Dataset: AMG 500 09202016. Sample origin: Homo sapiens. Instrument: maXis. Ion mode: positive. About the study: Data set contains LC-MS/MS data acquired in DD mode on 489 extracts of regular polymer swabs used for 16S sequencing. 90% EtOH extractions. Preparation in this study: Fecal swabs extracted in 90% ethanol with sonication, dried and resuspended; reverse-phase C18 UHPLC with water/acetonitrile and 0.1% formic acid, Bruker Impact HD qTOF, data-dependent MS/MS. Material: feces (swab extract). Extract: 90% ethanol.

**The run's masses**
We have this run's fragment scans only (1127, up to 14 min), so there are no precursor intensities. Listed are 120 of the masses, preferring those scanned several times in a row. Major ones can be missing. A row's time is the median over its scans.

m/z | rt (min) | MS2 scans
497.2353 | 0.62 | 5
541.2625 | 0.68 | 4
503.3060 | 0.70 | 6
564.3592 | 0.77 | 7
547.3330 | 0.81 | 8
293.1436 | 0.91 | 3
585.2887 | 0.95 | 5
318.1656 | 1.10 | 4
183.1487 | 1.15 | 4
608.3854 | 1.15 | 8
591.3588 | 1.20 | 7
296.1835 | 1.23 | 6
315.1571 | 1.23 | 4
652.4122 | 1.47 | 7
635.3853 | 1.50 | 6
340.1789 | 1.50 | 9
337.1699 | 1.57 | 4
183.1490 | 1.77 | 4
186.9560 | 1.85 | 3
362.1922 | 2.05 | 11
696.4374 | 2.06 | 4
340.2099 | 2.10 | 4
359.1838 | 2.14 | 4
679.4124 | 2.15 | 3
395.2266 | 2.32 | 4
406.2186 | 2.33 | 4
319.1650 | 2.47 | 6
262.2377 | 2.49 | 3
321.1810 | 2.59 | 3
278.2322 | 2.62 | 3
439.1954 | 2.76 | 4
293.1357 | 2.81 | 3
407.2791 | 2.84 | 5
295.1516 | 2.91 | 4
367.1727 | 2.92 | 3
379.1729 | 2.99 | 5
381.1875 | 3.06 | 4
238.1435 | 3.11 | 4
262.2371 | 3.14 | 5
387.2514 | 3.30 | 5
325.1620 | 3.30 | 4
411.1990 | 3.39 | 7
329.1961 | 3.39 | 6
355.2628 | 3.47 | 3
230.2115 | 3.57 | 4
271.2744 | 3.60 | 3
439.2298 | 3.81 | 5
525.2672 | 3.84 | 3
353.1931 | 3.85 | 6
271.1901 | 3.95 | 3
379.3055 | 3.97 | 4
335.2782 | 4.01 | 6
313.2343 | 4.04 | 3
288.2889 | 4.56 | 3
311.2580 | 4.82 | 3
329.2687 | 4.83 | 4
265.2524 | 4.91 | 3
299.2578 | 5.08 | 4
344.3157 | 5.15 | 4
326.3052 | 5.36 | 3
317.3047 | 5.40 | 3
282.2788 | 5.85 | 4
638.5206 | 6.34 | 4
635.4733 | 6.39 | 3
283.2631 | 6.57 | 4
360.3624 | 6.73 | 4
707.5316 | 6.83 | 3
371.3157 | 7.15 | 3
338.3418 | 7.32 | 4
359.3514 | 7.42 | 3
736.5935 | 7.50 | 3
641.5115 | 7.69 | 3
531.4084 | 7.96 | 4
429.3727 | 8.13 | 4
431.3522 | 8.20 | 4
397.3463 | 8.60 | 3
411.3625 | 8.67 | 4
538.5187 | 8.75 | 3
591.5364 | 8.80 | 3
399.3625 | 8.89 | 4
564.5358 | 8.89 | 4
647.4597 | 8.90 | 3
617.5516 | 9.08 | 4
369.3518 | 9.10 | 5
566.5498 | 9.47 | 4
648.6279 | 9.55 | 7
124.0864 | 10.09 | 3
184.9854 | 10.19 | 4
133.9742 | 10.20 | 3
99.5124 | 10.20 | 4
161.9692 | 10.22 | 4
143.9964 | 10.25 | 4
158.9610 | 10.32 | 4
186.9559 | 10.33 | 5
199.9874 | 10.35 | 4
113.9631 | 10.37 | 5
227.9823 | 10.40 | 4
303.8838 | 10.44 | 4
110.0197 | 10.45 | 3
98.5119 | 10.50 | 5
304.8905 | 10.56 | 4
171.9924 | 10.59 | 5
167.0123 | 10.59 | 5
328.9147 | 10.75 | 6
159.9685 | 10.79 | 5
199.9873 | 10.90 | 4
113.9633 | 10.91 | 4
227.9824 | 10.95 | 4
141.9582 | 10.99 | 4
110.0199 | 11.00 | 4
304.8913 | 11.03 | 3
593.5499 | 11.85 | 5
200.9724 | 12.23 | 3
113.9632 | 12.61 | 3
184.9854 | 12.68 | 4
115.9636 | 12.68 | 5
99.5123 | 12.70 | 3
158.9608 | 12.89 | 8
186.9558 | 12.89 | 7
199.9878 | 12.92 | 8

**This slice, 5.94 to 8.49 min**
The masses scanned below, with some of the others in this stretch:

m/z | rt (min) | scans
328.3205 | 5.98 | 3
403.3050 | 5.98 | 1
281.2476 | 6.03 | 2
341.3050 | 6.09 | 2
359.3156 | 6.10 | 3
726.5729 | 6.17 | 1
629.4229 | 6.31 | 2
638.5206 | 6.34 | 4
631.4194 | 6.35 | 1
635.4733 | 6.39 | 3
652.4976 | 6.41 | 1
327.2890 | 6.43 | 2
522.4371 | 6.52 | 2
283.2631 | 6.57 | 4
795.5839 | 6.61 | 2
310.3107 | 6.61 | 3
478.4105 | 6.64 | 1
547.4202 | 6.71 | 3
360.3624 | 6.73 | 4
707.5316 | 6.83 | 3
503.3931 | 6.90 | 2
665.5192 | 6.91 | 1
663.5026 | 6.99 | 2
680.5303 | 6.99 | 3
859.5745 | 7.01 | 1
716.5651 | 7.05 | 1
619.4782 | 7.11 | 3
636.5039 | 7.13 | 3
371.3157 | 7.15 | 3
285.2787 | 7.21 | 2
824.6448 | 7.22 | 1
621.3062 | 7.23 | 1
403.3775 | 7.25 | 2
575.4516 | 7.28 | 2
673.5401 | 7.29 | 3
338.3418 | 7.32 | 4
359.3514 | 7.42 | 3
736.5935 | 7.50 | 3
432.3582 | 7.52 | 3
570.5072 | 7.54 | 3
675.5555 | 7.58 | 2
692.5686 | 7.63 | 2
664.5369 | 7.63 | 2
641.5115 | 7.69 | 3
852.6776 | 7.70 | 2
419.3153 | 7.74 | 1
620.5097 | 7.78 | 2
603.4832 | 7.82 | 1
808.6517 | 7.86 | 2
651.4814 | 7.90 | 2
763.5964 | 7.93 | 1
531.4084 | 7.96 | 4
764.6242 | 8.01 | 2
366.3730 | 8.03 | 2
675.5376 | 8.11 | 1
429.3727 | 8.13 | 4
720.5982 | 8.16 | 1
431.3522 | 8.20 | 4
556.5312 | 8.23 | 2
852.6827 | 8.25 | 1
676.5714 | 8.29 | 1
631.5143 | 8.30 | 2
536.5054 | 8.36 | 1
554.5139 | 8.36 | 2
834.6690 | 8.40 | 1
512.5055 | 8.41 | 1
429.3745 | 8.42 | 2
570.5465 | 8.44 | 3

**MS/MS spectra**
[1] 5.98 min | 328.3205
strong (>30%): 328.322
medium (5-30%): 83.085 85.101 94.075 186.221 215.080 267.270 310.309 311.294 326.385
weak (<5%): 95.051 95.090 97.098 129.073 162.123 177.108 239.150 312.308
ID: Losses from the precursor: NH3 to 311.294, H2O to 310.309. Fragments with one fitting formula: 85.101 C6H13+, 83.085 C6H11+. No formula scored well. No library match.

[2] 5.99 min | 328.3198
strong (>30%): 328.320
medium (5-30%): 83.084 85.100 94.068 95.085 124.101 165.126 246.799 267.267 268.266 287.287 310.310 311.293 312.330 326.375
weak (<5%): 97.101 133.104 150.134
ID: Ion C20H42NO2+, likely [M+H]+ of C20H41NO2; structure open.

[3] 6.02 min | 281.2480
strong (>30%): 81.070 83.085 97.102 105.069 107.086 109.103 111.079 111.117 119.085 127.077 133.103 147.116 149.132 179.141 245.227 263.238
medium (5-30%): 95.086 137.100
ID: Ion formula C18H33O2+; adduct and structure open.

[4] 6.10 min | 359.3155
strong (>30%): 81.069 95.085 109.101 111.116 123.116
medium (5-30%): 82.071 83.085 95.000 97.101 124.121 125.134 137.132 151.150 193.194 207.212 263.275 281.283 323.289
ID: Ion C21H43O4+, likely [M+H]+ of C21H42O4; structure open. (p = 0.98). Class: Fatty Acyls.
Ranked candidates for C21H42O4 [M+H]+: CCCCCCCCCCCCCCCC(O)CC(O)COC(C)=O (in silico) (0.15) | not listed (0.85)
Assigned peaks: m/z 281.283 C19H37O+ | m/z 193.194 C14H25+ | m/z 137.132 C10H17+ | m/z 123.116 C9H15+ | m/z 111.116 C8H15+ | m/z 109.101 C8H13+ | m/z 97.101 C7H13+ | m/z 95.085 C7H11+ | m/z 83.085 C6H11+ | m/z 81.069 C6H9+

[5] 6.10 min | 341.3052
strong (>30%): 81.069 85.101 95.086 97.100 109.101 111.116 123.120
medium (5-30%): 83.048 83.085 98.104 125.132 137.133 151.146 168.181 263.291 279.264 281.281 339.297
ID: Appears at about the same time as scan 4, and together they fit one molecule, C21H42O4, as [M+H]+ there and [M+H-H2O]+ here. The ion is then C21H41O3+.
Assigned peaks: m/z 137.133 C10H17+ | m/z 125.132 C9H17+ | m/z 111.116 C8H15+ | m/z 109.101 C8H13+ | m/z 95.086 C7H11+ | m/z 85.101 C6H13+ | m/z 83.085 C6H11+ | m/z 83.048 C5H7O+ | m/z 81.069 C6H9+

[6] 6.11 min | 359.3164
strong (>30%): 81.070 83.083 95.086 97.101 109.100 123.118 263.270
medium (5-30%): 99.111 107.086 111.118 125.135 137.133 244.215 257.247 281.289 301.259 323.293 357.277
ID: Ion formula probably C21H43O4+. This ion alone may not settle the call. (p = 0.71).
Assigned peaks: m/z 323.293 C21H39O2+ | m/z 257.247 C16H33O2+ | m/z 137.133 C10H17+ | m/z 109.100 C8H13+ | m/z 107.086 C8H11+ | m/z 97.101 C7H13+ | m/z 95.086 C7H11+ | m/z 81.070 C6H9+

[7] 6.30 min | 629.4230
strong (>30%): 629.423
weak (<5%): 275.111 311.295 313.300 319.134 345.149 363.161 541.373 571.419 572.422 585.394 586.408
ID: Tentatively CCCCCCCCCCCCCCCCCC(=O)OCCOCCOCCOCCOCCOCCOCC(=O)O or a related isomer (C32H62O10, [M+Na]+). (p = 0.63).
Assigned peaks: m/z 629.423 precursor | m/z 541.373 C30H53O8+ | m/z 363.161 C14H28NaO9+ | m/z 319.134 C12H24NaO8+ | m/z 311.295 C20H39O2+

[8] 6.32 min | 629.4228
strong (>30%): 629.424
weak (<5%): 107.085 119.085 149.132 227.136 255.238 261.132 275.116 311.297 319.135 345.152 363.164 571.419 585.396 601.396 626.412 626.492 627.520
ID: Ion C32H62NaO10+, likely [M+Na]+ of C32H62O10; structure open. (p = 0.80).
Ranked candidates for C32H62O10 [M+Na]+: polysorbate 60, CCCCCCCCCCCCCCCCCC(=O)OCCOCC(OCCO)C1OCC(OCCO)C1OCCO (0.43) | CCCCCCCCC=CCCCCCCCC(O)OCCOCC(OCCO)C1OCC(OCCO)C1OCCO (0.10) | CCCCCCCCCCCCCCCCCC(=O)OCCOCCOCCOCCOCCOCCOCC(=O)O (0.05) | not listed (0.42)
Assigned peaks: m/z 629.424 precursor | m/z 363.164 C16H27O9+ | m/z 319.135 C12H24NaO8+ | m/z 261.132 C12H21O6+ | m/z 149.132 C11H17+ | m/z 119.085 C9H11+ | m/z 107.085 C8H11+

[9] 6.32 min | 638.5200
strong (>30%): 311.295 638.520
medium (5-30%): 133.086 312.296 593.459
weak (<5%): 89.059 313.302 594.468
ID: Ion formula probably C34H72NO9+. A better scan would help confirm this.

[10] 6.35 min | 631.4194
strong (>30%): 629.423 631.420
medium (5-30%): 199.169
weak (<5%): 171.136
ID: Ion formula probably C32H62NaO10+. The selected precursor is its M+2 isotope peak. (p = 0.67)

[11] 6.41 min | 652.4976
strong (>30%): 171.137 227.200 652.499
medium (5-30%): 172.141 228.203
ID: Tentatively CCCCCCCCCCCC(=O)OCCOCCOCCOCCOCCOCCOCCOC(=O)CCCCCCC or a related isomer (C34H66O10, [M+NH4]+). (p = 0.68).
Assigned peaks: m/z 652.499 precursor | m/z 227.200 C14H27O2+ | m/z 171.137 C10H19O2+

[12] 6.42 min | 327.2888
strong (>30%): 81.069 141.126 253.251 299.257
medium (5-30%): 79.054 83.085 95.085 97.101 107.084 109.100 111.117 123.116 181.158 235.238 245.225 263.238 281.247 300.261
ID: Ion C20H39O3+, likely [M+H]+ of C20H38O3; structure open. (p = 0.97).
Ranked candidates for C20H38O3 [M+H]+: ethyl 10-oxooctadecanoate, CCCCCCCCC(=O)CCCCCCCCC(=O)OCC (0.25) | not listed (0.75)
Assigned peaks: m/z 299.257 C18H35O3+ | m/z 281.247 C18H33O2+ | m/z 253.251 C17H33O+ | m/z 245.225 C18H29+ | m/z 181.158 C12H21O+ | m/z 141.126 C9H17O+ | m/z 123.116 C9H15+ | m/z 111.117 C8H15+ | m/z 109.100 C8H13+ | m/z 97.101 C7H13+ | m/z 95.085 C7H11+ | m/z 83.085 C6H11+ | m/z 81.069 C6H9+ | m/z 79.054 C6H7+

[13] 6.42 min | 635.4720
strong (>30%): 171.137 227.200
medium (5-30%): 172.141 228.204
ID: Elutes with scan 11, and together they fit one molecule, C34H66O10, as [M+NH4]+ there and [M+H]+ here. Tentatively CCCCCCCCCCCC(=O)OCCOCCOCCOCCOCCOCCOCCOC(=O)CCCCCCC or a related isomer (C34H66O10, [M+H]+). (p = 0.69).
Assigned peaks: m/z 227.200 C14H27O2+ | m/z 171.137 C10H19O2+

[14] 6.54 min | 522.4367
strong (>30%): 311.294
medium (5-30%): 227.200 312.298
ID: Ion formula C28H60NO7+; adduct and structure open. Some main peaks are unassigned, so the spectrum may be mixed.

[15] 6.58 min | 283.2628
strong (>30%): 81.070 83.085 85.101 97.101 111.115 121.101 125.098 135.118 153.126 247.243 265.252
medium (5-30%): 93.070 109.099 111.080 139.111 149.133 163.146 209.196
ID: Ion C18H35O2+, likely [M+H]+ of C18H34O2; structure open. (p = 0.82).
Assigned peaks: m/z 265.252 C18H33O+ | m/z 153.126 C10H17O+ | m/z 149.133 C11H17+ | m/z 139.111 C9H15O+ | m/z 121.101 C9H13+ | m/z 111.080 C7H11O+ | m/z 97.101 C7H13+ | m/z 93.070 C7H9+ | m/z 85.101 C6H13+ | m/z 83.085 C6H11+ | m/z 81.070 C6H9+

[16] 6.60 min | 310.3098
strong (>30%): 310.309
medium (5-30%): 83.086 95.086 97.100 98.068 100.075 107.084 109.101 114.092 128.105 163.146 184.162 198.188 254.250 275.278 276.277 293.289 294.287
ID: Ion formula C20H40NO+; adduct and structure open.

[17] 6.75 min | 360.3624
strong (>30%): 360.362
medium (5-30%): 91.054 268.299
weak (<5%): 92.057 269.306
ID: Cetalkonium, CCCCCCCCCCCCCCCC[N+](C)(C)Cc1ccccc1 or a close isomer (C25H46N, [M]+). (p = 0.97). Class: Benzene and substituted derivatives.
Assigned peaks: m/z 360.362 precursor | m/z 268.299 C18H38N+ | m/z 91.054 C7H7+

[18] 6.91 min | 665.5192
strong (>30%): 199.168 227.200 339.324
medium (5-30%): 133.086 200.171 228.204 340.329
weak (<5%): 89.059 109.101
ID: Ion formula C36H73O10+; adduct and structure open. (p = 0.92). Class: Fatty Acyls.
Assigned peaks: m/z 339.324 C22H43O2+ | m/z 227.200 C14H27O2+ | m/z 199.168 C12H23O2+

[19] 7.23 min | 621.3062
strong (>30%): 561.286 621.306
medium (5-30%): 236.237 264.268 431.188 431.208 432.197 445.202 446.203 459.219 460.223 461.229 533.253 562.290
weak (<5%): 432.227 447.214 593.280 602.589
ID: Ion formula probably C37H41N4O5+. (p = 0.54).
Ranked candidates for C37H40N4O5 [M+H]+: C=Cc1c(C)c2cc3nc(c4c5[nH]c(cc6nc(cc1[nH]2)C(C)=C6CC)c(C)c5C(=C)C4(O)C(=O)OC)C(CCC(=O)OCC)C3 (0.39) | not listed (0.61)
Assigned peaks: m/z 621.306 precursor | m/z 561.286 C35H37N4O3+ | m/z 533.253 C33H33N4O3+ | m/z 459.219 C30H27N4O+ | m/z 446.203 C35H26+• | m/z 432.227 C26H30N3O3+ | m/z 431.188 C30H25NO2+• | m/z 236.237 C16H30N+

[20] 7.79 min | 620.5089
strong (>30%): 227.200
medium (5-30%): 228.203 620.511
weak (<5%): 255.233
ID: Tentatively CCCCCCCCCCCC(=O)OCCOCCOCCOCCOCCOC(=O)CCCCCCCCCCC or a related isomer (C34H66O8, [M+NH4]+). (p = 0.57).
Assigned peaks: m/z 620.511 precursor | m/z 227.200 C14H27O2+

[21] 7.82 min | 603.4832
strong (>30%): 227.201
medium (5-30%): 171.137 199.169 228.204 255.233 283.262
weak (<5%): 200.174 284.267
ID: Appears at about the same time as scan 20, and together they fit one molecule, C34H66O8, as [M+NH4]+ there and [M+H]+ here. So this ion is probably C34H67O8+.
Assigned peaks: m/z 283.262 C18H35O2+ | m/z 227.201 C14H27O2+ | m/z 199.169 C12H23O2+ | m/z 171.137 C10H19O2+

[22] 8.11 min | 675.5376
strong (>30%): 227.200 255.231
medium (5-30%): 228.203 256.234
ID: Ion formula probably C38H75O9+. This ion alone may not settle the call. (p = 0.63).
Assigned peaks: m/z 255.231 C16H31O2+ | m/z 227.200 C14H27O2+

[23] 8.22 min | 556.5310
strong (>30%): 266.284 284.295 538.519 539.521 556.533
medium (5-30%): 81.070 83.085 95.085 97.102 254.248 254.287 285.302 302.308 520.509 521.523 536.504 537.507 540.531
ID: Level 3: C34H69NO4 | [M+H]+ | Cer 34:0;O3 or isomer.
Assigned peaks: m/z 556.533 precursor | m/z 538.519 C34H68NO3+ | m/z 520.509 C34H66NO2+ | m/z 284.295 C18H38NO+ | m/z 266.284 C18H36N+ | m/z 254.248 C16H32NO+ | m/z 97.102 C7H13+ | m/z 95.085 C7H11+

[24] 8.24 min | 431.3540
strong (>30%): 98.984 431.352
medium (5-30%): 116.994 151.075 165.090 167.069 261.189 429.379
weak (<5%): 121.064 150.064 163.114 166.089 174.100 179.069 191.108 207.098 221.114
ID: Ion formula probably C28H47O3+. A better scan would help confirm this. Some main peaks are unassigned, so the spectrum may be mixed.

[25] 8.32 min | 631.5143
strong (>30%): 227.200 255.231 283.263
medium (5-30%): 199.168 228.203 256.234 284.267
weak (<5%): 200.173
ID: Candidate ion formulas, none certain: C36H71O8+, score 0.67. Top candidate: [M+H]+ of C36H70O8. Assuming C36H71O8+: assigned product ions: 283.263 C18H35O2+, 255.231 C16H31O2+, 227.200 C14H27O2+, 199.168 C12H23O2+. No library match.

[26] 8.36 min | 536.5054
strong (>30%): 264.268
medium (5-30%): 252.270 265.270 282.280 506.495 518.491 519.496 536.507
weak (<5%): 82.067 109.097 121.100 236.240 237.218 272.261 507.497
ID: Lipid: Cer 18:1;O2/16:1 (C34H65NO3, [M+H]+).
Assigned peaks: m/z 536.507 precursor | m/z 518.491 C34H64NO2+ | m/z 264.268 C18H34N+

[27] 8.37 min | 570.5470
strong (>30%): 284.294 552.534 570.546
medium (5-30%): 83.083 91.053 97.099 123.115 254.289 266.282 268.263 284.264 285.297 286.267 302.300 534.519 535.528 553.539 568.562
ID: Ion C35H72NO4+, likely [M+H]+ of C35H71NO4; structure open. A better scan would help confirm this. (p = 0.90).
Assigned peaks: m/z 570.546 precursor | m/z 552.534 C35H70NO3+ | m/z 284.294 C18H38NO+ | m/z 268.263 C17H34NO+ | m/z 266.282 C18H36N+

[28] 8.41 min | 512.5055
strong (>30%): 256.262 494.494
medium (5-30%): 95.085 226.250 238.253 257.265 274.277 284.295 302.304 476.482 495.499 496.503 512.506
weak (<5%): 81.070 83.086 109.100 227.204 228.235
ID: Ion C32H66NO3+, likely [M+H]+ of C32H65NO3; structure open. (p = 0.98).
Assigned peaks: m/z 512.506 precursor | m/z 494.494 C32H64NO2+ | m/z 476.482 C32H62NO+ | m/z 302.304 C18H40NO2+ | m/z 284.295 C18H38NO+ | m/z 256.262 C16H34NO+ | m/z 238.253 C16H32N+ | m/z 95.085 C7H11+ | m/z 81.070 C6H9+

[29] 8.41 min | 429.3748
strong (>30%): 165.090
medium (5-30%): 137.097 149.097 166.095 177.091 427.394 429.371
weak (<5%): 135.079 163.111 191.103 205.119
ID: Ion formula C29H49O2+; adduct and structure open. A better scan would help confirm this. (p = 0.94).
Assigned peaks: m/z 429.371 precursor | m/z 177.091 C11H13O2+ | m/z 165.090 C10H13O2+

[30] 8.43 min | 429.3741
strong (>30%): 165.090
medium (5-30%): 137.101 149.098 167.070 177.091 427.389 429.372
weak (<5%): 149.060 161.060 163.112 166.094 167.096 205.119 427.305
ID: Ion formula C29H49O2+; adduct and structure open. A better scan would help confirm this. (p = 0.94).
Assigned peaks: m/z 429.372 precursor | m/z 177.091 C11H13O2+ | m/z 165.090 C10H13O2+ | m/z 163.112 C11H15O+

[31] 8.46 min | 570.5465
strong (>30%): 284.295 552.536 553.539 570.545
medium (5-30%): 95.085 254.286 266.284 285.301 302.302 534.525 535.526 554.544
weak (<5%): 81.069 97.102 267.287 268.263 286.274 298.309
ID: Ion formula C35H72NO4+; adduct and structure open.

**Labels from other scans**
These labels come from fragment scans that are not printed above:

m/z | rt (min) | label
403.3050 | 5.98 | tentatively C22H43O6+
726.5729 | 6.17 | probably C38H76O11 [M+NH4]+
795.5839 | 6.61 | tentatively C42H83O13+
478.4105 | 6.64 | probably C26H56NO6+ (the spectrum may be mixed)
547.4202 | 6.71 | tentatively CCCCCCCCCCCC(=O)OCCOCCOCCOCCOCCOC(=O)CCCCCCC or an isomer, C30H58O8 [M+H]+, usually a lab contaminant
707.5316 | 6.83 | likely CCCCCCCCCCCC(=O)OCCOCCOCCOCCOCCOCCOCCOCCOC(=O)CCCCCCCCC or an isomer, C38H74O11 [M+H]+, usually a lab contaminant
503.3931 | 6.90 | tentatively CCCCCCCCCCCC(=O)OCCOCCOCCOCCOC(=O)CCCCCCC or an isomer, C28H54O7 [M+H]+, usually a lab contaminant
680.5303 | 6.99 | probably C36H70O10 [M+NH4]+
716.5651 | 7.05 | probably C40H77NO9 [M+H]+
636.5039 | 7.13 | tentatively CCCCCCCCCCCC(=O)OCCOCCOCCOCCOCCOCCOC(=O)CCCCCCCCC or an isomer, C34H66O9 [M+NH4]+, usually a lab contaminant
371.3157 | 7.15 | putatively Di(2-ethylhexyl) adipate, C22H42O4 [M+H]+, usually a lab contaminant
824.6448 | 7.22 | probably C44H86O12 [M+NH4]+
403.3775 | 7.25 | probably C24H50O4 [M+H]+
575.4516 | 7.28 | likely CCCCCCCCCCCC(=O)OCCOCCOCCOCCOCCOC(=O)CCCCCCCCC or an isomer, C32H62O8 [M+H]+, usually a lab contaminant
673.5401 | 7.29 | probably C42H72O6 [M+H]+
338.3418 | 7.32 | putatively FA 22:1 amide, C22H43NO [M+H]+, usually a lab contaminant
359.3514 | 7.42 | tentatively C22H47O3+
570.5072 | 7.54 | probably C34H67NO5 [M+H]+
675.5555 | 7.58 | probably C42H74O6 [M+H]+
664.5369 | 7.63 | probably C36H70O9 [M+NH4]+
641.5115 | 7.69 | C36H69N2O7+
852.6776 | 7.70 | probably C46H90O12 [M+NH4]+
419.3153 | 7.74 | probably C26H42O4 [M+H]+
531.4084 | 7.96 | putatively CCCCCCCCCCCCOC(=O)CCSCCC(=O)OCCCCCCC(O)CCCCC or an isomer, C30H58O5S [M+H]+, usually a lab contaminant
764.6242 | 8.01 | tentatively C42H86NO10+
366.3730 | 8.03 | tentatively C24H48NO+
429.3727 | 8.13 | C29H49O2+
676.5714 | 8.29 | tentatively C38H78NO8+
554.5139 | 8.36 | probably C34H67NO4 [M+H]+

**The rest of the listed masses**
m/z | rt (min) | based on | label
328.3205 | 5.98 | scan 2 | probably C20H41NO2 [M+H]+
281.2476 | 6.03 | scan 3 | probably C18H33O2+
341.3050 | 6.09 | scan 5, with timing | probably [M+H-H2O]+ of the molecule that gives 359.3156 (C21H42O4)
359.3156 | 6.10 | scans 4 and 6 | probably C21H42O4 [M+H]+
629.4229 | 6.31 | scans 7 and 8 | tentatively CCCCCCCCCCCCCCCCCC(=O)OCCOCCOCCOCCOCCOCCOCC(=O)O or an isomer, C32H62O10 [M+Na]+, usually a lab contaminant
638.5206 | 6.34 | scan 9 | tentatively C34H72NO9+
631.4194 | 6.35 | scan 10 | perhaps an isotope peak of C32H62NaO10+
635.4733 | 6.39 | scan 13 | tentatively CCCCCCCCCCCC(=O)OCCOCCOCCOCCOCCOCCOCCOC(=O)CCCCCCC or an isomer, C34H66O10 [M+H]+, usually a lab contaminant
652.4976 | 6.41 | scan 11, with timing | probably [M+NH4]+ of the molecule that gives 635.4733 (C34H66O10), usually a lab contaminant
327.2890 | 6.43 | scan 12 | probably C20H38O3 [M+H]+
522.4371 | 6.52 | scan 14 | probably C28H60NO7+ (the spectrum may be mixed)
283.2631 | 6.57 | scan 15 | probably C18H34O2 [M+H]+
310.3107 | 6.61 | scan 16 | probably C20H40NO+
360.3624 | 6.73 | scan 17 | Cetalkonium or an isomer, C25H46N [M]+, usually a lab contaminant
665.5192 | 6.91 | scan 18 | C36H73O10+
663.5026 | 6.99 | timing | probably [M+H]+ of the molecule that gives 680.5303 (C36H70O10)
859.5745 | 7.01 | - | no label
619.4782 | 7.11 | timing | probably [M+H]+ of the molecule that gives 636.5039 (C34H66O9), usually a lab contaminant
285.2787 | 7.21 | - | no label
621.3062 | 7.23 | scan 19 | tentatively C37H41N4O5+
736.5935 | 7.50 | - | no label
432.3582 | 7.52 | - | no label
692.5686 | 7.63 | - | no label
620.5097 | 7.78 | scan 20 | tentatively CCCCCCCCCCCC(=O)OCCOCCOCCOCCOCCOC(=O)CCCCCCCCCCC or an isomer, C34H66O8 [M+NH4]+, usually a lab contaminant
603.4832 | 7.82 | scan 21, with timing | probably [M+H]+ of the molecule that gives 620.5097 (C34H66O8), usually a lab contaminant
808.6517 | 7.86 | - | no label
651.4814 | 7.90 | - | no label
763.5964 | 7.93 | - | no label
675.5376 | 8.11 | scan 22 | tentatively C38H75O9+
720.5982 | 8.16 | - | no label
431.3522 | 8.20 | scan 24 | tentatively C28H47O3+ (the spectrum may be mixed)
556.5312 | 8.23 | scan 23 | tentatively Cer 34:0;O3 or an isomer, C34H69NO4 [M+H]+
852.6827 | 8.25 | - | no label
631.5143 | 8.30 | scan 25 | no label
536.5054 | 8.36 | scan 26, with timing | Cer 18:1;O2/16:1, C34H65NO3 [M+H]+, though it may just be [M+H-H2O]+ of the molecule that gives 554.5139 (C34H67NO4)
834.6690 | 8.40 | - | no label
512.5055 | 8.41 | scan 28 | probably C32H65NO3 [M+H]+
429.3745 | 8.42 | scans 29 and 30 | probably C29H49O2+
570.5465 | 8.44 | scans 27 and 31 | probably C35H71NO4 [M+H]+

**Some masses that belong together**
- At 6.10 min, 2 masses probably come from one molecule, C21H42O4: 359.3156 [M+H]+ and 341.3050 [M+H-H2O]+.
- At 6.39 min, 2 masses probably come from one molecule, tentatively CCCCCCCCCCCC(=O)OCCOCCOCCOCCOCCOCCOCCOC(=O)CCCCCCC or an isomer (C34H66O10), usually a lab contaminant: 635.4733 [M+H]+ and 652.4976 [M+NH4]+.
- At 6.99 min, 2 masses probably come from one molecule, C36H70O10: 680.5303 [M+NH4]+ and 663.5026 [M+H]+.
- At 7.13 min, 2 masses probably come from one molecule, tentatively CCCCCCCCCCCC(=O)OCCOCCOCCOCCOCCOCCOC(=O)CCCCCCCCC or an isomer (C34H66O9), usually a lab contaminant: 636.5039 [M+NH4]+ and 619.4782 [M+H]+.
- At 7.78 min, 2 masses probably come from one molecule, tentatively CCCCCCCCCCCC(=O)OCCOCCOCCOCCOCCOC(=O)CCCCCCCCCCC or an isomer (C34H66O8), usually a lab contaminant: 620.5097 [M+NH4]+ and 603.4832 [M+H]+.